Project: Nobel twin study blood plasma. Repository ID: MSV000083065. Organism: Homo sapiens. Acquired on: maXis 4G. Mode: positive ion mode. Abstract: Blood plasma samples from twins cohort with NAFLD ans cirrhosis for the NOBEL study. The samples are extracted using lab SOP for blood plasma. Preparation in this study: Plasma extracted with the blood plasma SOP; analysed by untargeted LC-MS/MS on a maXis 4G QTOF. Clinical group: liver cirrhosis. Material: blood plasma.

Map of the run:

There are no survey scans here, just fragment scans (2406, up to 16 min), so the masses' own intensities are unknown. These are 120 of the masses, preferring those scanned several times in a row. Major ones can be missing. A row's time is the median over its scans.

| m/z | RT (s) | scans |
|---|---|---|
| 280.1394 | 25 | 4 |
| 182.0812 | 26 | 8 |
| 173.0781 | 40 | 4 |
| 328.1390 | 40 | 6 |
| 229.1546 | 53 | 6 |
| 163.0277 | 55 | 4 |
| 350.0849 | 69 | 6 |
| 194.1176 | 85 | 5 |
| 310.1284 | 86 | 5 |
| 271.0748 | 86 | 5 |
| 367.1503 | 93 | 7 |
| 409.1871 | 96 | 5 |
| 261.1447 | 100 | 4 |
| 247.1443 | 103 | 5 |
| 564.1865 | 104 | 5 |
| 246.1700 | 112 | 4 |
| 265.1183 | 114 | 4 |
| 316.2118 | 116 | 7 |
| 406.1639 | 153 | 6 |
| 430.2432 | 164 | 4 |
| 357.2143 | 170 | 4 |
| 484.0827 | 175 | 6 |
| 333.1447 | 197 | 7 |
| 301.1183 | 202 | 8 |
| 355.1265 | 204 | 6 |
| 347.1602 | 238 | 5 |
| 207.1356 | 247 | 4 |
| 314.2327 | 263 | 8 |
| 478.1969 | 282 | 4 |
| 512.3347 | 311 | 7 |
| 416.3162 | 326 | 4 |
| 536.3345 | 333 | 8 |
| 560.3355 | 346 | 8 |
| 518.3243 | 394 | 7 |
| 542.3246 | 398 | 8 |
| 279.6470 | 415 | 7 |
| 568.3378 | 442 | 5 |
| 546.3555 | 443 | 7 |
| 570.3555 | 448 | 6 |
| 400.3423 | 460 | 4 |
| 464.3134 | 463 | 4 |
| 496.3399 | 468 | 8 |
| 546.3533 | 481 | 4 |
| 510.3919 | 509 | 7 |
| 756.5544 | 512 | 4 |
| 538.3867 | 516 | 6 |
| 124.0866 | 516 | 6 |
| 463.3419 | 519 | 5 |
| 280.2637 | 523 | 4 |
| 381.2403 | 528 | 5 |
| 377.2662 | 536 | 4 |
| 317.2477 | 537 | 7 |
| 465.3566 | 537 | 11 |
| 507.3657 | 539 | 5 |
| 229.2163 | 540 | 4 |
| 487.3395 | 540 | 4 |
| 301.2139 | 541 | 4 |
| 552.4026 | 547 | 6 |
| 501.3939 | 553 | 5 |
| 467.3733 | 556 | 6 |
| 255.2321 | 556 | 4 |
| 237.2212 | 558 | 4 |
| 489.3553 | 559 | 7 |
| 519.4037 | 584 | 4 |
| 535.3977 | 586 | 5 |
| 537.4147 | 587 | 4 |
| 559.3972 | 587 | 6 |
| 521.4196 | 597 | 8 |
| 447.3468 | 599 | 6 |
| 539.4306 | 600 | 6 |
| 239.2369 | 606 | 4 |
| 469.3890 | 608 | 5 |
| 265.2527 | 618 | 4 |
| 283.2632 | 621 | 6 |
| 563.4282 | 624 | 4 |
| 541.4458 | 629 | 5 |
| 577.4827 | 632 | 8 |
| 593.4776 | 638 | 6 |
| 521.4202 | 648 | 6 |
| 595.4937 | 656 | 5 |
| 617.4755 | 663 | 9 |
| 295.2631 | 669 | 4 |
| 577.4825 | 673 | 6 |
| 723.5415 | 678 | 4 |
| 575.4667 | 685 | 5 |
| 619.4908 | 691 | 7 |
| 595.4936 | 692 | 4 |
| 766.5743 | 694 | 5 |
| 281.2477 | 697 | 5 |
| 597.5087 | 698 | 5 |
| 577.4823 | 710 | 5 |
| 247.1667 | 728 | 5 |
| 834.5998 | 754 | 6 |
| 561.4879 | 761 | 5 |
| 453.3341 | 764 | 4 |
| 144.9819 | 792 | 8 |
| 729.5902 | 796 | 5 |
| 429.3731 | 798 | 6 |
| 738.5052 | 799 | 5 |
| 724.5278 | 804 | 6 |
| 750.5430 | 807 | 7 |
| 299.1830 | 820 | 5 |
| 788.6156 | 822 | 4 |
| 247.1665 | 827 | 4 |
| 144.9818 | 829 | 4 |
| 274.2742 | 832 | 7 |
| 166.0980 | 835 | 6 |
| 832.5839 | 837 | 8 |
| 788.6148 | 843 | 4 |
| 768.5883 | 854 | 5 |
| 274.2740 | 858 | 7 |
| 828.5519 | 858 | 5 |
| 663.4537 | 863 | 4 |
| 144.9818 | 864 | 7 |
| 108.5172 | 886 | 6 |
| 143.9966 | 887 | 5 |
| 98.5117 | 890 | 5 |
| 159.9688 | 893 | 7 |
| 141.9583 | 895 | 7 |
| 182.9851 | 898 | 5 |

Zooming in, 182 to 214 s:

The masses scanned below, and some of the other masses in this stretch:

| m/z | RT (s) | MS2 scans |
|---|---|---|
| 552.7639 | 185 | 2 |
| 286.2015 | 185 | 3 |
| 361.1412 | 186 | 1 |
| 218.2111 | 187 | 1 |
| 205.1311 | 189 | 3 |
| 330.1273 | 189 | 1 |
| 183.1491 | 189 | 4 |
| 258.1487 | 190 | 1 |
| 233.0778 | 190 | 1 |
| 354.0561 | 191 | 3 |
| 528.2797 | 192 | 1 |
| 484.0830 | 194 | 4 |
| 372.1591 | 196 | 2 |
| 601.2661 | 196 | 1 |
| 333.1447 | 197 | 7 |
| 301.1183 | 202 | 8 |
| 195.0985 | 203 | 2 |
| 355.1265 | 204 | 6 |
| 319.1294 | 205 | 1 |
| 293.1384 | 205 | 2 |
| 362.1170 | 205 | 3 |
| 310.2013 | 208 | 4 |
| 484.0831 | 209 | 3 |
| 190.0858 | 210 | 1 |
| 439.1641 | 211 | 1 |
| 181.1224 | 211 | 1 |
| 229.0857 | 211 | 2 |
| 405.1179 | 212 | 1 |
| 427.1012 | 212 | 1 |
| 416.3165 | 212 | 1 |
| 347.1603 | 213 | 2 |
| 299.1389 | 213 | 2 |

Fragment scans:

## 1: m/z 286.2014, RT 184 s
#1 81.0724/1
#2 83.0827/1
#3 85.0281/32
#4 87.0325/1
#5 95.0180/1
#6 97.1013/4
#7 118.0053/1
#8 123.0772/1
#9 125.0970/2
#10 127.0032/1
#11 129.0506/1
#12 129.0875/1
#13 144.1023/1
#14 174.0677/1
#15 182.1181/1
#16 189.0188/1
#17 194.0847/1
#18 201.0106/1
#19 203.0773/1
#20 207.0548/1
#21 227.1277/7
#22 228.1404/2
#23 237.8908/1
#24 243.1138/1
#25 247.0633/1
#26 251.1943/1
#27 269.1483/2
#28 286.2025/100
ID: Fragments are those of a acylcarnitine. Mass fits CAR 8:1, C15H27NO4, as [M+H]+.
Peak assignments: 85.0281 C4H5O2+ | 97.1013 C7H13+ | 144.1023 C7H14NO2+ | 227.1277 C12H19O4+ (C3H9N lost) | 286.2025 C15H28NO4+ (precursor)

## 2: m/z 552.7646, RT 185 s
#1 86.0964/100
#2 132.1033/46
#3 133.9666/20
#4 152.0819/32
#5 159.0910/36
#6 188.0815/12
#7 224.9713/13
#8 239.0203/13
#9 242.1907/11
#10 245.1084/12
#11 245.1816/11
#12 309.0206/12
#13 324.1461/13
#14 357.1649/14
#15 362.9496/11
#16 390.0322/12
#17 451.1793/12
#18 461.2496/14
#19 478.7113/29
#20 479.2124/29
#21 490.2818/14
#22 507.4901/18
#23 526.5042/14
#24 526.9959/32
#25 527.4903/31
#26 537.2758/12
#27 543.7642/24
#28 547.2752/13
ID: Low-mass fragments fit 159.0910 C10H11N2+, 86.0964 C5H12N+. Possible markers: 159.0910 (tryptophan immonium), 86.0964 (leucine or isoleucine immonium).

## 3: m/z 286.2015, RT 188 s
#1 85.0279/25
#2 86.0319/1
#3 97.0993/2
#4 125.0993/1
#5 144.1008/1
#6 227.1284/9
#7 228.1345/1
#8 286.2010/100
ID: The ion is C15H28NO4+. Confidence 1.00.
Peak assignments: 85.0279 C4H5O2+ | 144.1008 C7H14NO2+ | 286.2010 C15H28NO4+ (precursor)

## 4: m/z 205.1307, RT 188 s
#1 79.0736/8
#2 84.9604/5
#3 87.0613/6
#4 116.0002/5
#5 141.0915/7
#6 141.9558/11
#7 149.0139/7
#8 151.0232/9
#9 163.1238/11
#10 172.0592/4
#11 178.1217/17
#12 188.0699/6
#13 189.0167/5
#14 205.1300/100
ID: The ion is C10H18N2NaO+. A better scan would help confirm this.

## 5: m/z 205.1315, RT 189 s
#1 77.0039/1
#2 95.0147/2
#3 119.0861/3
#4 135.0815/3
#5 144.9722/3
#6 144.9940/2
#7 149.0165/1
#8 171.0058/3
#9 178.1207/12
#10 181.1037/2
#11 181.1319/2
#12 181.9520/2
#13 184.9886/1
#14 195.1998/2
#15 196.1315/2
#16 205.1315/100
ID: The ion is C10H18N2NaO+. A better scan would help confirm this.

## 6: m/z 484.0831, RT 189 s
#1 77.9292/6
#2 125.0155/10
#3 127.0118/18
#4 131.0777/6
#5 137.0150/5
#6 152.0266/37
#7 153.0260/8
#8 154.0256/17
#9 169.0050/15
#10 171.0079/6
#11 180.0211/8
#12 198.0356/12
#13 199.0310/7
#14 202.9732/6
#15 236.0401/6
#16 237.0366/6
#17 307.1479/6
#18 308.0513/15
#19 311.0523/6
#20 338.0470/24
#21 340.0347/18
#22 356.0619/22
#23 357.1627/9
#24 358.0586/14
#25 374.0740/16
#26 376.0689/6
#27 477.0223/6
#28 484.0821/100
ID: [M+H]+ of C21H22ClNO8S; probably O=C(O)C1OC(OC(=O)C(c2ccccc2Cl)N2CCc3sccc3C2)C(O)C(O)C1O or a near isomer. Confidence 0.83.
Peak assignments: 125.0155 C7H6Cl+ | 137.0150 C8H6Cl+ | 152.0266 C8H7ClN+ | 154.0256 C4H9ClNO3+ | 169.0050 C8H6ClO2+ | 180.0211 C9H7ClNO+ | 199.0310 C13H8Cl+ | 202.9732 C7H4ClO5+ | 236.0401 C7H10NO8+ | 237.0366 C15H9OS+ | 308.0513 C11H15ClNO7+ | 311.0523 C11H16ClO8+ | 338.0470 C18H12NO4S+ | 340.0347 C18H11ClNO4+ | 356.0619 C20H17ClO2S+• | 358.0586 C14H16NO8S+ | 376.0689 C19H17ClO6+• | 484.0821 C21H23ClNO8S+ (precursor)

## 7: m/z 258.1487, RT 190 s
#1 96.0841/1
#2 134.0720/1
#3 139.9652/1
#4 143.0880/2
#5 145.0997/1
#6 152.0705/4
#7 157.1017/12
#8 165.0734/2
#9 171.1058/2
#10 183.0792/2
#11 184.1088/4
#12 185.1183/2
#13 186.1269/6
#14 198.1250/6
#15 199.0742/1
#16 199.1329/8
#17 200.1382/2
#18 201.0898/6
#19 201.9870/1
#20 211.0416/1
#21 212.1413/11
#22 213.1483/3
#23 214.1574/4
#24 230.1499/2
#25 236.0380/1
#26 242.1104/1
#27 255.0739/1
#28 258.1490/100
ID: Tentative composition C16H20NO2+. A better scan would help confirm this.

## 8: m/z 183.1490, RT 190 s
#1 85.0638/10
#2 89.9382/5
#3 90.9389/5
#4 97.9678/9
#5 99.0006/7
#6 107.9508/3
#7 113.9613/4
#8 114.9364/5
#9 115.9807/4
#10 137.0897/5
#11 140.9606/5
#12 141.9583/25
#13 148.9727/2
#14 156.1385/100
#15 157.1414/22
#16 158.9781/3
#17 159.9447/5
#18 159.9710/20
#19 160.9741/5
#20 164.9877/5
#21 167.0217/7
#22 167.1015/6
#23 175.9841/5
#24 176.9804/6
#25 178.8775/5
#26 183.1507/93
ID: Precursor loses HCN to 156.1385. Low-mass fragments fit 156.1385 C9H18NO+.

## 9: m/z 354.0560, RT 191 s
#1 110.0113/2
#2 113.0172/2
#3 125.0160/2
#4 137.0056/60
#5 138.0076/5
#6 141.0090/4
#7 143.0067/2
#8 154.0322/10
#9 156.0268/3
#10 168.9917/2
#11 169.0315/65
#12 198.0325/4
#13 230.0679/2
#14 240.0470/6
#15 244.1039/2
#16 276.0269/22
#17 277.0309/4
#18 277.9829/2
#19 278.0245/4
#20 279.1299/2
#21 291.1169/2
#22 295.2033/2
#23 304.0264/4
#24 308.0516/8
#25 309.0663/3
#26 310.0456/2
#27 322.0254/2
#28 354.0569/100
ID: Candidate ion formulas, none certain: C14H16N3O4S2+, score 0.11.

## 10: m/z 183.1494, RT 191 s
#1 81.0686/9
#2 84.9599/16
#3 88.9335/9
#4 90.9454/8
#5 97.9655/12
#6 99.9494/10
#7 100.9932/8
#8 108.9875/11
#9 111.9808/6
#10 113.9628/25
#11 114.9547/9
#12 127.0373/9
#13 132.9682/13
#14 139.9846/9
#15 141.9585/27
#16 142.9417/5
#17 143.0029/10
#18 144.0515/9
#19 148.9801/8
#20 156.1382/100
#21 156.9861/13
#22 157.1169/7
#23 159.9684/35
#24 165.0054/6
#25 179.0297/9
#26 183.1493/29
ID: Tentative composition C10H19N2O+. Much of the strong signal is not assigned to this ion.

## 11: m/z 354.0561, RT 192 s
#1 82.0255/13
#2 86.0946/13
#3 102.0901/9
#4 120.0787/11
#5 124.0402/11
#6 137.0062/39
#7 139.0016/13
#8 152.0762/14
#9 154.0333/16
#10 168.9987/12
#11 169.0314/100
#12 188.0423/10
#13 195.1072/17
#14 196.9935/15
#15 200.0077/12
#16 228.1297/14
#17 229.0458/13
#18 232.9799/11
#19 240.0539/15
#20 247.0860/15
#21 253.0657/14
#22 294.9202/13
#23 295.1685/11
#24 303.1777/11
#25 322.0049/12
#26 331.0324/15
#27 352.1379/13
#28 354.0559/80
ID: Tentative composition C16H17ClNO4S+.

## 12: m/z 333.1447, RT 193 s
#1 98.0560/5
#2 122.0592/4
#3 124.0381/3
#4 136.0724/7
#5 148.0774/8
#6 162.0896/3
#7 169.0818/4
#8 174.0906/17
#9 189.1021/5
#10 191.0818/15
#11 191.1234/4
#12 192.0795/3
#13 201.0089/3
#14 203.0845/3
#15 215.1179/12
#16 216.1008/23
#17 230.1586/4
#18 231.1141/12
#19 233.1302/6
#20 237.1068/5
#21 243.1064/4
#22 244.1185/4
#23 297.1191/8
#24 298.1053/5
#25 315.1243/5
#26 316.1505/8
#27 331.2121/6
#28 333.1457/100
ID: Candidate ion formulas, none certain: C17H21N2O5+, score 0.39.

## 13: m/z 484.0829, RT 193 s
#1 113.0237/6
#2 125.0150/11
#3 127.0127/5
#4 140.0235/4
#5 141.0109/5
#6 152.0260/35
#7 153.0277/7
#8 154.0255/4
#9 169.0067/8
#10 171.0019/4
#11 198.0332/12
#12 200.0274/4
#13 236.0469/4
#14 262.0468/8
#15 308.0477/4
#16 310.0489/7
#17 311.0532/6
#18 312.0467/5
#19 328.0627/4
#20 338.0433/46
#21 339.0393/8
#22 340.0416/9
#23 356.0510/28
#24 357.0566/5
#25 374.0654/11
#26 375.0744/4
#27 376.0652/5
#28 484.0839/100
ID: Likely formula C21H22ClNO8S ([M+H]+, ion C21H23ClNO8S+). Confidence 0.87. Class: Organooxygen compounds.
Candidates for C21H22ClNO8S [M+H]+, with the chance of each: 0.57 O=C(O)C1OC(OC(=O)C(c2ccccc2Cl)N2CCc3sccc3C2)C(O)C(O)C1O | 0.43 none of these
Peak assignments: 113.0237 C5H5O3+ | 125.0150 C7H6Cl+ | 152.0260 C8H7ClN+ | 154.0255 C4H9ClNO3+ | 171.0019 C8H8ClS+ | 236.0469 C12H11ClNO2+ | 262.0468 C10H13ClNO5+ | 308.0477 C18H11ClNO2+ | 310.0489 C11H17ClNO5S+ | 312.0467 C10H15ClNO8+ | 328.0627 C17H14NO4S+ | 338.0433 C15H13ClNO6+ | 484.0839 C21H23ClNO8S+ (precursor)

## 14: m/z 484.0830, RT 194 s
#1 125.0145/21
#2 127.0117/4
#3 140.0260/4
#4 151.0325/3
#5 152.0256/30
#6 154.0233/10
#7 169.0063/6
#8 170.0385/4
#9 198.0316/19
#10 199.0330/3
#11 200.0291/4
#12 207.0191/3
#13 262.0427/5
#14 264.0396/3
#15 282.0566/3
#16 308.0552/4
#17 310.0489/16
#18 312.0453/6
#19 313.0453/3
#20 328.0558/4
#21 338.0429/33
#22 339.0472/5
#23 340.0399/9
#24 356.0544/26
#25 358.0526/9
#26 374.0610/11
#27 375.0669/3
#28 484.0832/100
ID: Likely formula C21H22ClNO8S ([M+H]+, ion C21H23ClNO8S+). Confidence 0.87.
Candidates for C21H22ClNO8S [M+H]+, with the chance of each: 0.57 O=C(O)C1OC(OC(=O)C(c2ccccc2Cl)N2CCc3sccc3C2)C(O)C(O)C1O | 0.43 none of these
Peak assignments: 125.0145 C7H6Cl+ | 140.0260 C7H7ClN+ | 152.0256 C8H7ClN+ | 170.0385 C8H10O2S+• | 198.0316 C9H9ClNO2+ | 200.0291 C9H11ClNS+ | 310.0489 C11H17ClNO5S+ | 312.0453 C14H15ClNO3S+ | 338.0429 C15H13ClNO6+ | 340.0399 C15H15ClNO4S+ | 484.0832 C21H23ClNO8S+ (precursor)

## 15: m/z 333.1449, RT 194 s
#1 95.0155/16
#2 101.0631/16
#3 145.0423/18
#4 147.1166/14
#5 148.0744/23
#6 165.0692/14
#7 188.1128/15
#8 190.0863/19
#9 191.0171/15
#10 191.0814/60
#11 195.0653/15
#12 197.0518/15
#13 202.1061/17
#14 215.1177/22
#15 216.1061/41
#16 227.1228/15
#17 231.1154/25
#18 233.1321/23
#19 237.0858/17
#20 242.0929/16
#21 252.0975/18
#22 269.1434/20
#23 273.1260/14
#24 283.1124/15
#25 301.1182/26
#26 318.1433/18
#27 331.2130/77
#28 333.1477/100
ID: Precursor loses CH4O to 301.1182. Low-mass fragments fit 147.1166 C11H15+.

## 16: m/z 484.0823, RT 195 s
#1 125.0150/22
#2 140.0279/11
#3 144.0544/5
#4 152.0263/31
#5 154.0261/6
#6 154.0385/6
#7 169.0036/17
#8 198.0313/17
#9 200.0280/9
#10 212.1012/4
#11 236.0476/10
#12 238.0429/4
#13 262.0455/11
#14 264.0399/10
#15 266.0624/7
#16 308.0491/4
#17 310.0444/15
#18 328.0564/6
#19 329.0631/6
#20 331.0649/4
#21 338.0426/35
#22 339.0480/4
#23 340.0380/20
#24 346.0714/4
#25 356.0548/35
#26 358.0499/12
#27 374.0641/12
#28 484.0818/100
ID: Likely formula C21H22ClNO8S ([M+H]+, ion C21H23ClNO8S+). Confidence 0.86.
Candidates for C21H22ClNO8S [M+H]+, with the chance of each: 0.56 O=C(O)C1OC(OC(=O)C(c2ccccc2Cl)N2CCc3sccc3C2)C(O)C(O)C1O | 0.44 none of these
Peak assignments: 125.0150 C7H6Cl+ | 140.0279 C7H8OS+• | 152.0263 C8H7ClN+ | 154.0261 C4H9ClNO3+ | 198.0313 C9H9ClNO2+ | 200.0280 C9H11ClNS+ | 236.0476 C12H11ClNO2+ | 262.0455 C14H13ClNS+ | 266.0624 C16H12NOS+ | 308.0491 C15H15ClNO2S+ | 310.0444 C18H13ClNS+ | 331.0649 C20H13NO2S+• | 338.0426 C15H13ClNO6+ | 340.0380 C15H15ClNO4S+ | 358.0499 C15H17ClNO5S+ | 374.0641 C15H17ClNO8+ | 484.0818 C21H23ClNO8S+ (precursor)

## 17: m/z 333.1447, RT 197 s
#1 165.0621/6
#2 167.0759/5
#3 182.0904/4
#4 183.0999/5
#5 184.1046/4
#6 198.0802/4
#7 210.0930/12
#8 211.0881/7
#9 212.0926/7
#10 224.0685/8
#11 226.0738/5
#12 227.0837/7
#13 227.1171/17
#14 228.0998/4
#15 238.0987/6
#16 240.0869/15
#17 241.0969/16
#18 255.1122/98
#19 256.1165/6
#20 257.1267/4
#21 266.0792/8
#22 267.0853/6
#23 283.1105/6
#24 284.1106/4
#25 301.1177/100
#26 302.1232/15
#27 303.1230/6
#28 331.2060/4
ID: Likely formula C17H20N2O5 ([M+H]+, ion C17H21N2O5+). Confidence 0.95.
Peak assignments: 227.1171 C14H15N2O+ | 240.0869 C11H14NO5+ (C6H7N lost) | 241.0969 C14H13N2O2+ (C3H8O3 lost) | 255.1122 C15H15N2O2+ (C2H6O3 lost) | 257.1267 C15H17N2O2+ (C2H4O3 lost) | 266.0792 C16H12NO3+ | 301.1177 C16H17N2O4+ (CH4O lost)

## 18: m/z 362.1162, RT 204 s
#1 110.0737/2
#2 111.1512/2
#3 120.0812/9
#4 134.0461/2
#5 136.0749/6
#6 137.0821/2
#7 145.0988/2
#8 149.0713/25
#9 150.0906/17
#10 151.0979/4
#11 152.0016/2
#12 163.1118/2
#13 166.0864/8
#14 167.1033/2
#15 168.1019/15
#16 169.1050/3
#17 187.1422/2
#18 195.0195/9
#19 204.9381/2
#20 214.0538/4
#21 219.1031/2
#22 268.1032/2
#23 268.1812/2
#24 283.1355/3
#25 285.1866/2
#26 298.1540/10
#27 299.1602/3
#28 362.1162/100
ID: Tentatively Omeprazole sulfone, COc1ccc2nc(S(=O)(=O)Cc3ncc(C)c(OC)c3C)[nH]c2c1 (C17H19N3O4S, [M+H]+). A better scan would help confirm this. Confidence 0.52.
Candidates for C17H19N3O4S [M+H]+, with the chance of each: 0.52 Omeprazole sulfone, COc1ccc2nc(S(=O)(=O)Cc3ncc(C)c(OC)c3C)[nH]c2c1 | 0.03 COc1ccc2[nH]c(S(=O)Cc3ncc(C)c(OC)c3C)nc2c1O | 0.45 none of these
Peak assignments: 120.0812 C8H10N+ | 136.0749 C8H10NO+ | 149.0713 C8H9N2O+ | 150.0906 C9H12NO+ | 151.0979 C9H13NO+• | 152.0016 C3H6NO4S+ | 163.1118 C11H15O+ | 166.0864 C9H12NO2+ | 168.1019 C9H14NO2+ | 298.1540 C17H20N3O2+ (O2S lost) | 362.1162 C17H20N3O4S+ (precursor)

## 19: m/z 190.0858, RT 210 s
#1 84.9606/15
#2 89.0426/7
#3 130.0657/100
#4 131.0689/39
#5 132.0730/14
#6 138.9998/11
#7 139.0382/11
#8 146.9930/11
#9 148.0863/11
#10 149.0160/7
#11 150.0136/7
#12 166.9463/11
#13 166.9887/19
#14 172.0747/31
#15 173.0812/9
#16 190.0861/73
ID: Likely formula C11H11NO2 ([M+H]+, ion C11H12NO2+).

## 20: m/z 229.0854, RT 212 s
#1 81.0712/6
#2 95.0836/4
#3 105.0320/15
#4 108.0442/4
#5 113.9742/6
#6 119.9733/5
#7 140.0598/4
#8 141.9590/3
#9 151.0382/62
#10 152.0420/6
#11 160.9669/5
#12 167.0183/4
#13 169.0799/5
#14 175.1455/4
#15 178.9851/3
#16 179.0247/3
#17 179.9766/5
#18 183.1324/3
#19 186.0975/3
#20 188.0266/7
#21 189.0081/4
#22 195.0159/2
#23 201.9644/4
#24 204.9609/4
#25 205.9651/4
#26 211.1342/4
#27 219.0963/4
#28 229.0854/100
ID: Likely formula C14H12O3 ([M+H]+, ion C14H13O3+). Confidence 0.90.
Candidates for C14H12O3 [M+H]+, with the chance of each: 0.35 oxybenzone, COc1ccc(C(=O)c2ccccc2)c(O)c1 | 0.05 (2-hydroxy-5-methoxyphenyl)-phenylmethanone, COc1ccc(O)c(C(=O)c2ccccc2)c1 | 0.60 none of these
Peak assignments: 151.0382 C8H7O3+ (C6H6 lost) | 229.0854 C14H13O3+ (precursor)

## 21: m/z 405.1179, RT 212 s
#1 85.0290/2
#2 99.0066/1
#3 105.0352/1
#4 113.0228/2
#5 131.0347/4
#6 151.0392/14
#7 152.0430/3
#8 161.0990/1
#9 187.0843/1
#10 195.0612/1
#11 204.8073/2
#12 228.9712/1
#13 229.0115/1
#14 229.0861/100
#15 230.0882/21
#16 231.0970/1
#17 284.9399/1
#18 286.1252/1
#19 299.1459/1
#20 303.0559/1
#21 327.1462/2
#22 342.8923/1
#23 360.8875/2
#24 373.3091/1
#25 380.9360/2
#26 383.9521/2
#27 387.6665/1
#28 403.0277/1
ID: Tentative composition C20H21O9+. Another ion of the same compound would help confirm this. Confidence 0.57.
Peak assignments: 151.0392 C8H7O3+ | 229.0861 C14H13O3+

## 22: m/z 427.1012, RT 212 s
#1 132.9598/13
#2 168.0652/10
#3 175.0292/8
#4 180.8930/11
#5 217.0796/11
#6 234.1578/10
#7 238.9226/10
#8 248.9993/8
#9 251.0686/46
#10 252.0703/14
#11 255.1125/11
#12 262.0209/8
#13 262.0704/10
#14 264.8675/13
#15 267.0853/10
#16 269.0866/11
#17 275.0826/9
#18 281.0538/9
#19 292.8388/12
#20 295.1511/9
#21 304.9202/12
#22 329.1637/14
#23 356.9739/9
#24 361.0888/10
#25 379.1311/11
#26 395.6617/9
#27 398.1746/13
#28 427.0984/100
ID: Tentative composition C20H20NaO9+. A better scan would help confirm this.

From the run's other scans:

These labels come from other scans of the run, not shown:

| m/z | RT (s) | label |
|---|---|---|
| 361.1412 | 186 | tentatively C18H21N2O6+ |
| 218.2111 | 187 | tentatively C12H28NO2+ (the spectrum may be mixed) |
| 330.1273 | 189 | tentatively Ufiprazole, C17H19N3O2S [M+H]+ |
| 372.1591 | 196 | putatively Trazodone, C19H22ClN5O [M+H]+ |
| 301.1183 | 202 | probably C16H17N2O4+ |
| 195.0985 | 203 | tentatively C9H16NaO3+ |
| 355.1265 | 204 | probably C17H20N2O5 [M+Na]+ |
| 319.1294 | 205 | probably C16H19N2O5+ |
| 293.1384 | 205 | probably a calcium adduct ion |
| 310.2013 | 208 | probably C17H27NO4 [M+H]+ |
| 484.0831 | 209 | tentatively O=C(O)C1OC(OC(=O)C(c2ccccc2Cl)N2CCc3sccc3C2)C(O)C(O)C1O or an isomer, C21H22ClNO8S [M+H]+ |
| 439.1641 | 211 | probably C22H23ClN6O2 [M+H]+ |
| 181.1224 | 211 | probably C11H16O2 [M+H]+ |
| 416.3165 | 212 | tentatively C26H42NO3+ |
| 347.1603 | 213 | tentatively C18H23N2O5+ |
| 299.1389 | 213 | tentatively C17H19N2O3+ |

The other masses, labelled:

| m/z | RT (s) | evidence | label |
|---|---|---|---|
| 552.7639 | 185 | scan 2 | not assigned |
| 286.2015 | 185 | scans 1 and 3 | CAR 8:1, C15H27NO4 [M+H]+ |
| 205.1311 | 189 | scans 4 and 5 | probably C10H18N2NaO+ |
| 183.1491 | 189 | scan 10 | tentatively C10H19N2O+ (the spectrum may be mixed) |
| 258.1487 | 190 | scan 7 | tentatively C16H20NO2+ |
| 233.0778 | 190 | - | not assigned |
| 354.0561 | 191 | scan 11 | tentatively C16H17ClNO4S+ |
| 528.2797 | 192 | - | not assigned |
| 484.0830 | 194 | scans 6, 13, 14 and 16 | likely O=C(O)C1OC(OC(=O)C(c2ccccc2Cl)N2CCc3sccc3C2)C(O)C(O)C1O or an isomer, C21H22ClNO8S [M+H]+ |
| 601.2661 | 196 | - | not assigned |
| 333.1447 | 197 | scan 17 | probably C17H20N2O5 [M+H]+ |
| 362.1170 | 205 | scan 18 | tentatively Omeprazole sulfone, C17H19N3O4S [M+H]+ |
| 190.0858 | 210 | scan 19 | probably C11H11NO2 [M+H]+ |
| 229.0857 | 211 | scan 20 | probably C14H12O3 [M+H]+ |
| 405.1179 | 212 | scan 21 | tentatively C20H21O9+ |
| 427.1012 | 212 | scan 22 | tentatively C20H20NaO9+ |